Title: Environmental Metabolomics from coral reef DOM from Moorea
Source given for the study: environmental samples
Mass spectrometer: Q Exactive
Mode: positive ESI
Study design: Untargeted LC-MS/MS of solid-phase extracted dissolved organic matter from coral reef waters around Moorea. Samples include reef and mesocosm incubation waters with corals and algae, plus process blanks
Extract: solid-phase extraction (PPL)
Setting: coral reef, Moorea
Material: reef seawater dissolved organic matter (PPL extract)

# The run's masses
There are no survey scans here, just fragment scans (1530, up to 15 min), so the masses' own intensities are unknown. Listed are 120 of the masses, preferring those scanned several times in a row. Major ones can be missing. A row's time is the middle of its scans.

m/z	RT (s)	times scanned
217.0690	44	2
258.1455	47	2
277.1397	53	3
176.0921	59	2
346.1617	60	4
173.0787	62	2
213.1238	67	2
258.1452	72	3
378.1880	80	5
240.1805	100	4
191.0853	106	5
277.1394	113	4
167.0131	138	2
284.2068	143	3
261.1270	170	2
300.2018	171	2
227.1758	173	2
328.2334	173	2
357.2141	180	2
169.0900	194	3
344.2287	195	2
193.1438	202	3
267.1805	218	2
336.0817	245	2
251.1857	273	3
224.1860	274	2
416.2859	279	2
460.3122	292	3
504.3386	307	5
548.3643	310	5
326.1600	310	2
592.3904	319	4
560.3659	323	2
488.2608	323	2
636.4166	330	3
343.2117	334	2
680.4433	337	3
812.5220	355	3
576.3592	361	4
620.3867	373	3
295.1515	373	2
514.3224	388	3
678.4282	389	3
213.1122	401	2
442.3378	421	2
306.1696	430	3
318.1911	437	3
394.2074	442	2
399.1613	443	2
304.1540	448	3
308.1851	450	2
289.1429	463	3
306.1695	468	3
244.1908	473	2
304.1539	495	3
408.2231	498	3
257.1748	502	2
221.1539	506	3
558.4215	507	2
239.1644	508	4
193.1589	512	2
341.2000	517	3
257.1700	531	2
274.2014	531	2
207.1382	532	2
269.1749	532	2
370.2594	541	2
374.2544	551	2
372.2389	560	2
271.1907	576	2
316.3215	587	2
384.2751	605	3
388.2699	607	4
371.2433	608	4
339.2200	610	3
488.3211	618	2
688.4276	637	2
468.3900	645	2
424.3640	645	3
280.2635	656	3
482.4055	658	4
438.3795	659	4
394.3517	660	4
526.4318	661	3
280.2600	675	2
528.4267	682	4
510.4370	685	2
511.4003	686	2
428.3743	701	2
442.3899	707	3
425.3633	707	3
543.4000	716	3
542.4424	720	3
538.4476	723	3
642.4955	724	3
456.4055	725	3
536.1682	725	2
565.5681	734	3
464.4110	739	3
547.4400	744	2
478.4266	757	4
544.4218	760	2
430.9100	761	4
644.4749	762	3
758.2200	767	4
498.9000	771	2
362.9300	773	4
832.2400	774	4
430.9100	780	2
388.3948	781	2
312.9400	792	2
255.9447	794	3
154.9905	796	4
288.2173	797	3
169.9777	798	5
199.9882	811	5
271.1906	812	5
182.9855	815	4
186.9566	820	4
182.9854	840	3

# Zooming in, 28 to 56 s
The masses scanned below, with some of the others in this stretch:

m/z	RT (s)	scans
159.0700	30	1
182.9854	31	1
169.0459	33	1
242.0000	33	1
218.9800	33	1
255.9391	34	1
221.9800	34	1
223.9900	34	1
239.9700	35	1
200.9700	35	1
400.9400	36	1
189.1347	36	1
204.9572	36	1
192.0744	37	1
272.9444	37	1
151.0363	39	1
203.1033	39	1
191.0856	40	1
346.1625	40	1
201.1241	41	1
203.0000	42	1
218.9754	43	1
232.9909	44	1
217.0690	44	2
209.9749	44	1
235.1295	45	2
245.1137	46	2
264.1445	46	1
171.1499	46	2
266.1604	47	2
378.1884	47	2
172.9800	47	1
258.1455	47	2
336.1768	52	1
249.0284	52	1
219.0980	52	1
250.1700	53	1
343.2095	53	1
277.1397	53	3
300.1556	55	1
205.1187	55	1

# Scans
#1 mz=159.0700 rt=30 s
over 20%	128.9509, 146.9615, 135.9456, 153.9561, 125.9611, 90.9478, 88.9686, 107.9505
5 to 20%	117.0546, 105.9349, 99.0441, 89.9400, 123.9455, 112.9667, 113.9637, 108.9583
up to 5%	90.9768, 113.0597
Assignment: Likely inorganic or metal-containing ion. A better scan would help confirm this.

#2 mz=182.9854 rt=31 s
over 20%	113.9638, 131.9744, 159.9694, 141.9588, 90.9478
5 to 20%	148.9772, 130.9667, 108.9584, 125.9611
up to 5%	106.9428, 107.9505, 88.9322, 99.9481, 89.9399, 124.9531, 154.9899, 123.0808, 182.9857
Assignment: Likely inorganic or metal-containing ion.

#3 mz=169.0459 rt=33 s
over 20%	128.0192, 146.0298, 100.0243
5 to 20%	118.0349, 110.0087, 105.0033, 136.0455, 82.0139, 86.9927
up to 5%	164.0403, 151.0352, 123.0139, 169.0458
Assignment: Reads as magnesium adduct ion (MgC5H9N2O3+).

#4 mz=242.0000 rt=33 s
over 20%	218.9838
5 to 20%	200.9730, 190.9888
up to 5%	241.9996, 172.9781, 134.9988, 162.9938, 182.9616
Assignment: Likely inorganic or metal-containing ion.

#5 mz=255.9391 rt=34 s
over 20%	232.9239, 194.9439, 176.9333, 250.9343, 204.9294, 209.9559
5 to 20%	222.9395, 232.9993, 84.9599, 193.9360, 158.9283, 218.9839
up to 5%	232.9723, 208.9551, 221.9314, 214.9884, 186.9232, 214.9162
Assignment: Likely inorganic or metal-containing ion.

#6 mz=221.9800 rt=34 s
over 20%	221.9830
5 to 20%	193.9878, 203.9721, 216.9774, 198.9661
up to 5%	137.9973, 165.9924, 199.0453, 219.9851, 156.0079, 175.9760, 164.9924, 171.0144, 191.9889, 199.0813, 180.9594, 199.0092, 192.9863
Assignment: Likely inorganic or metal-containing ion.

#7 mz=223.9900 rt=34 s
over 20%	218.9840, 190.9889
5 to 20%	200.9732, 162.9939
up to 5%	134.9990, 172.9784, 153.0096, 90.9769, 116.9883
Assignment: Likely metal adduct ion.

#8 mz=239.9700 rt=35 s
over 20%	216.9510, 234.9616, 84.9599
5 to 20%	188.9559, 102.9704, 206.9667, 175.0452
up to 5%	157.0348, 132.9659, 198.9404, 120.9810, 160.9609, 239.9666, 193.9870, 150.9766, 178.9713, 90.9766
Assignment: Likely inorganic or metal-containing ion.

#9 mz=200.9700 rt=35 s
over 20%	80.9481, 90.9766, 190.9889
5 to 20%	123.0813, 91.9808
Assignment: Likely inorganic or metal-containing ion.

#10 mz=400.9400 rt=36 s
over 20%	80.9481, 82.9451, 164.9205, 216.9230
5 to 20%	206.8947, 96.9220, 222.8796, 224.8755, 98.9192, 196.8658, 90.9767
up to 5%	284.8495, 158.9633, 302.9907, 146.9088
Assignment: Likely inorganic or metal-containing ion.

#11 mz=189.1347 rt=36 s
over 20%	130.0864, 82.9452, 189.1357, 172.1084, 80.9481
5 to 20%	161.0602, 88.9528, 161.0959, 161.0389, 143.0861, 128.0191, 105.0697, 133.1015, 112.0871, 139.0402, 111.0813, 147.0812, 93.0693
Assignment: Tentative composition C7H17N4O2+.

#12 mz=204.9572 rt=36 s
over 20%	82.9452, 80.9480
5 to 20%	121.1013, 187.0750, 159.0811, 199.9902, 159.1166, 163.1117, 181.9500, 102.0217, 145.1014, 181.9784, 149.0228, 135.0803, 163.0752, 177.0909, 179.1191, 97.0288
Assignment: Likely inorganic or metal-containing ion.

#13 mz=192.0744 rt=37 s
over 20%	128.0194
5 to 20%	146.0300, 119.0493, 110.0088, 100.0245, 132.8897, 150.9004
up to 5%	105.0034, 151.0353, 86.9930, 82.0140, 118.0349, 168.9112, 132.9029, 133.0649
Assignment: Composition C7H11N3NaO2+; not identified further. Another ion of the same compound would help confirm this. Much of the strong signal is not assigned to this ion.

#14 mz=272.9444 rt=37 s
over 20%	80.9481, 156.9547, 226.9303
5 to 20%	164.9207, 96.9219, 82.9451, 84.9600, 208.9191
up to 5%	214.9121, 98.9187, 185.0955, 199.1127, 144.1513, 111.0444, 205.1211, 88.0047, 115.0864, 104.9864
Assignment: Likely inorganic or metal-containing ion.

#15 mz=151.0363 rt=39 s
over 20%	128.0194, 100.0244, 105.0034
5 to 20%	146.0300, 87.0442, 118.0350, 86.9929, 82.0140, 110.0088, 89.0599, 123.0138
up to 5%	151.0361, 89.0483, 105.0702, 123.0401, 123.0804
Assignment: By mass alone: 87.0442 C4H7O2+.

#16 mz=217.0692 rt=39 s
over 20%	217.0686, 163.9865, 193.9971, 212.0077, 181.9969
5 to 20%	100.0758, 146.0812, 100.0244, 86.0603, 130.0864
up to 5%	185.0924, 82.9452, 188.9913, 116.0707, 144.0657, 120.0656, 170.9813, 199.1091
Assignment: Tentative composition C7H14NaO6+. A better scan would help confirm this. Much of the strong signal is not assigned to this ion.

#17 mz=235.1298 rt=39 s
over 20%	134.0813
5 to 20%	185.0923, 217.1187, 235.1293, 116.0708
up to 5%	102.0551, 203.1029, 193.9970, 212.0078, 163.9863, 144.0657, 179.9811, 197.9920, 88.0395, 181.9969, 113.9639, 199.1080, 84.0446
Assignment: Ion C9H19N2O5+, likely [M+H]+ of C9H18N2O5; structure open.
Fragment ions: m/z 235.1293 C9H19N2O5+ precursor; m/z 217.1187 C9H17N2O4+ loss of H2O; m/z 203.1029 C8H15N2O4+ loss of CH4O; m/z 185.0923 C8H13N2O3+; m/z 134.0813 C5H12NO3+; m/z 116.0708 C5H10NO2+; m/z 102.0551 C4H8NO2+

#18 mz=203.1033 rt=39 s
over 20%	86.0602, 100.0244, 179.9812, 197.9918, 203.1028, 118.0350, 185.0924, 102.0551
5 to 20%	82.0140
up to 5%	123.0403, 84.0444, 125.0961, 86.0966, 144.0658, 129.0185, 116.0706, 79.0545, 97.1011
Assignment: Tentative composition C8H15N2O4+. A better scan would help confirm this. Much of the strong signal is not assigned to this ion.

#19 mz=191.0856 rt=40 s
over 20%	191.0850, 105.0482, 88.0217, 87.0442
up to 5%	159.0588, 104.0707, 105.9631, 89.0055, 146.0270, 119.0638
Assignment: Ion C7H15N2O2S+, likely [M+H]+ of C7H14N2O2S; structure open.
Fragment ions: m/z 191.0850 C7H15N2O2S+ precursor; m/z 159.0588 C6H11N2OS+ loss of CH4O; m/z 105.0482 C3H9N2S+ loss of C4H6O2; m/z 88.0217 C3H6NS+; m/z 87.0442 C4H7O2+

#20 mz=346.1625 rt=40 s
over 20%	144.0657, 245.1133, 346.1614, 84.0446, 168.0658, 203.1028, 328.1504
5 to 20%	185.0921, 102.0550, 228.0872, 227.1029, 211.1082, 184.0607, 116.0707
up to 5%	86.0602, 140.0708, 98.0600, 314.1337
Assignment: Tentative composition C14H24N3O7+.
Fragment ions: m/z 346.1614 C14H24N3O7+ precursor; m/z 328.1504 C14H22N3O6+ loss of H2O; m/z 245.1133 C10H17N2O5+; m/z 228.0872 C10H14NO5+; m/z 227.1029 C10H15N2O4+; m/z 211.1082 C10H15N2O3+; m/z 203.1028 C8H15N2O4+; m/z 185.0921 C8H13N2O3+; m/z 184.0607 C8H10NO4+; m/z 168.0658 C8H10NO3+; m/z 144.0657 C6H10NO3+; m/z 140.0708 C7H10NO2+; m/z 116.0707 C5H10NO2+; m/z 102.0550 C4H8NO2+; m/z 86.0602 C4H8NO+; m/z 84.0446 C4H6NO+

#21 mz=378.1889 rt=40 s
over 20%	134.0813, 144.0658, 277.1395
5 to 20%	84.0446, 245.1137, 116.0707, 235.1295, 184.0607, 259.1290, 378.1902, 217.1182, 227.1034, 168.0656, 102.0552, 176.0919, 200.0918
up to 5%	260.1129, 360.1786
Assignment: Ion C15H28N3O8+, likely [M+H]+ of C15H27N3O8; structure open.
Fragment ions: m/z 378.1902 C15H28N3O8+ precursor; m/z 277.1395 C11H21N2O6+; m/z 260.1129 C11H18NO6+; m/z 259.1290 C11H19N2O5+; m/z 245.1137 C10H17N2O5+; m/z 235.1295 C9H19N2O5+; m/z 227.1034 C10H15N2O4+; m/z 217.1182 C9H17N2O4+; m/z 200.0918 C9H14NO4+; m/z 184.0607 C8H10NO4+; m/z 176.0919 C7H14NO4+; m/z 168.0656 C8H10NO3+; m/z 144.0658 C6H10NO3+; m/z 134.0813 C5H12NO3+; m/z 116.0707 C5H10NO2+; m/z 102.0552 C4H8NO2+; m/z 84.0446 C4H6NO+

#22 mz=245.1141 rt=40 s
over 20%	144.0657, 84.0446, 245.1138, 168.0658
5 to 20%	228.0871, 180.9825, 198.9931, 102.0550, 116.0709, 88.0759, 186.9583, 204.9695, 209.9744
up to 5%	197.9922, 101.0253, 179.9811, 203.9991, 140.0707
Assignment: Composition C10H17N2O5+; not identified further.
Fragment ions: m/z 245.1138 C10H17N2O5+ precursor; m/z 228.0871 C10H14NO5+ loss of NH3; m/z 168.0658 C8H10NO3+ loss of C2H7NO2; m/z 144.0657 C6H10NO3+; m/z 116.0709 C5H10NO2+; m/z 102.0550 C4H8NO2+; m/z 88.0759 C4H10NO+; m/z 84.0446 C4H6NO+

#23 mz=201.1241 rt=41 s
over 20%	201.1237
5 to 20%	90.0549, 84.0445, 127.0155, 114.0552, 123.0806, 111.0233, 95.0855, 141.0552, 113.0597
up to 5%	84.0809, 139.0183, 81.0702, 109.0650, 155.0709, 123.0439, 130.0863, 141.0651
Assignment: By mass alone: 155.0709 C8H11O3+, 141.0552 C7H9O3+, 130.0863 C6H12NO2+, 123.0806 C8H11O+, 114.0552 C5H8NO2+, 113.0597 C6H9O2+, 109.0650 C7H9O+, 95.0855 C7H11+, 90.0549 C3H8NO2+, 84.0809 C5H10N+, 84.0445 C4H6NO+, 81.0702 C6H9+.

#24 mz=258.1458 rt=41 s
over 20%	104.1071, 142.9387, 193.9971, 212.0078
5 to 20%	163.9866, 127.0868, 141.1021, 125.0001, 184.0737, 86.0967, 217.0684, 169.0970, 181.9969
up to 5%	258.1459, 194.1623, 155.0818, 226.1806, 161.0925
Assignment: By mass alone: 169.0970 C8H13N2O2+, 141.1021 C7H13N2O+, 127.0868 C6H11N2O+, 104.1071 C5H14NO+, 86.0967 C5H12N+.

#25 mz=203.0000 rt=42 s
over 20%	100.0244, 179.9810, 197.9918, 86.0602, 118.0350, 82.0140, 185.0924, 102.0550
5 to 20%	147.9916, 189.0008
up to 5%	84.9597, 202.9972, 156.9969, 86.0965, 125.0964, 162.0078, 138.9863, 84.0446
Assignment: No confident match or formula.

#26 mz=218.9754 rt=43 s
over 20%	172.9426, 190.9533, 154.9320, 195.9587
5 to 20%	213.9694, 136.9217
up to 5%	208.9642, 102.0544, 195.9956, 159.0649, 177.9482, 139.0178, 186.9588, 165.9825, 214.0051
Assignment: Likely inorganic or metal-containing ion.

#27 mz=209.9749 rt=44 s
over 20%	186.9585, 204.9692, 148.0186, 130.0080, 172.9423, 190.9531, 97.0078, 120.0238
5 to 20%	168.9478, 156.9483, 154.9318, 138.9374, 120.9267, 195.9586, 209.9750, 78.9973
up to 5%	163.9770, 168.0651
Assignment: Likely inorganic or metal-containing ion.

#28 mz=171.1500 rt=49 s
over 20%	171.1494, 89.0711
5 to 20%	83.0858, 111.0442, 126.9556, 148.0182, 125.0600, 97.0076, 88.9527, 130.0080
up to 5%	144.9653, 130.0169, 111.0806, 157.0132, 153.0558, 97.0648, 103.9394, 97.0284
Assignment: Ion C9H19N2O+, likely [M+H]+ of C9H18N2O; structure open.
Fragment ions: m/z 171.1494 C9H19N2O+ precursor; m/z 111.0806 C7H11O+ loss of C2H8N2; m/z 97.0648 C6H9O+ loss of C3H10N2; m/z 89.0711 C3H9N2O+ loss of C6H10; m/z 83.0858 C6H11+ loss of C3H8N2O

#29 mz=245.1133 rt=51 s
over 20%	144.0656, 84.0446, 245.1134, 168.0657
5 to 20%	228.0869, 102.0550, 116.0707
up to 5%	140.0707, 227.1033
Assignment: Composition C10H17N2O5+; not identified further. Likely class: Carboxylic acids and derivatives.
Fragment ions: m/z 245.1134 C10H17N2O5+ precursor; m/z 228.0869 C10H14NO5+ loss of NH3; m/z 168.0657 C8H10NO3+ loss of C2H7NO2; m/z 144.0656 C6H10NO3+; m/z 116.0707 C5H10NO2+; m/z 102.0550 C4H8NO2+; m/z 84.0446 C4H6NO+

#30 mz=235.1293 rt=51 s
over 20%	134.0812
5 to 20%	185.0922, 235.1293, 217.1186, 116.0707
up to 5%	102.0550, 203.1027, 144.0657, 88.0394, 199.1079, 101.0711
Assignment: Composition C9H19N2O5+; not identified further.
Fragment ions: m/z 235.1293 C9H19N2O5+ precursor; m/z 217.1186 C9H17N2O4+ loss of H2O; m/z 203.1027 C8H15N2O4+ loss of CH4O; m/z 185.0922 C8H13N2O3+; m/z 134.0812 C5H12NO3+; m/z 116.0707 C5H10NO2+; m/z 102.0550 C4H8NO2+

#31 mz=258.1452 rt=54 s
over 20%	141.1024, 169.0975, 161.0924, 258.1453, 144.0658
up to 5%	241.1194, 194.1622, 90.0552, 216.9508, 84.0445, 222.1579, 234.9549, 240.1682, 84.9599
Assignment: Ion C11H20N3O4+, likely [M+H]+ of C11H19N3O4; structure open.
Fragment ions: m/z 258.1453 C11H20N3O4+ precursor; m/z 241.1194 C11H17N2O4+ loss of NH3; m/z 169.0975 C8H13N2O2+ loss of C3H7NO2; m/z 161.0924 C6H13N2O3+ loss of C5H7NO; m/z 144.0658 C6H10NO3+; m/z 141.1024 C7H13N2O+

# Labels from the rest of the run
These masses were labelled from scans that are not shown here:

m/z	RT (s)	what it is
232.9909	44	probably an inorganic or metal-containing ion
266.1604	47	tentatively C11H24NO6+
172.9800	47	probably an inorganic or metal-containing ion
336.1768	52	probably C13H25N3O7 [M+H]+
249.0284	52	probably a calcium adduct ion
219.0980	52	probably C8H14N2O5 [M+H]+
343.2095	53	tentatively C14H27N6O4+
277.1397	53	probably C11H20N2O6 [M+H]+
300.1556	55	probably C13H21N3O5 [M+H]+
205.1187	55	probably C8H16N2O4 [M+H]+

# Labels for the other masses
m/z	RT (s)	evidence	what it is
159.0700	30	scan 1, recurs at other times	probably an inorganic or metal-containing ion (perhaps background, or a peak's tail)
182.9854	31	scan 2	probably an inorganic or metal-containing ion
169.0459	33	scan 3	probably a magnesium adduct ion
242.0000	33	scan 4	probably an inorganic or metal-containing ion
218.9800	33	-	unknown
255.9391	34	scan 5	probably an inorganic or metal-containing ion
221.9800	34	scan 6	probably an inorganic or metal-containing ion
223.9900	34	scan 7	probably a metal adduct ion
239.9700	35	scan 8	probably an inorganic or metal-containing ion
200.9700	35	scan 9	probably an inorganic or metal-containing ion
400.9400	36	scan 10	probably an inorganic or metal-containing ion
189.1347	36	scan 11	tentatively C7H17N4O2+
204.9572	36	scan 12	probably an inorganic or metal-containing ion
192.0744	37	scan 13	probably C7H11N3NaO2+ (the spectrum may be mixed)
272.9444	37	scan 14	probably an inorganic or metal-containing ion
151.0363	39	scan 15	unknown
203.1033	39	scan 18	tentatively C8H15N2O4+ (the spectrum may be mixed)
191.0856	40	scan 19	probably C7H14N2O2S [M+H]+
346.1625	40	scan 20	tentatively C14H24N3O7+
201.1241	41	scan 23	unknown
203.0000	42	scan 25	unknown
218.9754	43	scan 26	probably an inorganic or metal-containing ion
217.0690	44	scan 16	tentatively C7H14NaO6+ (the spectrum may be mixed)
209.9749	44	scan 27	probably an inorganic or metal-containing ion
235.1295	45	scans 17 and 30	probably C9H18N2O5 [M+H]+
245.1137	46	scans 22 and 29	C10H17N2O5+
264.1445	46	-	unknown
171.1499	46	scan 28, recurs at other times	probably C9H18N2O [M+H]+ (perhaps background, or a peak's tail)
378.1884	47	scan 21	probably C15H27N3O8 [M+H]+
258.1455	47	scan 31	probably C11H19N3O4 [M+H]+
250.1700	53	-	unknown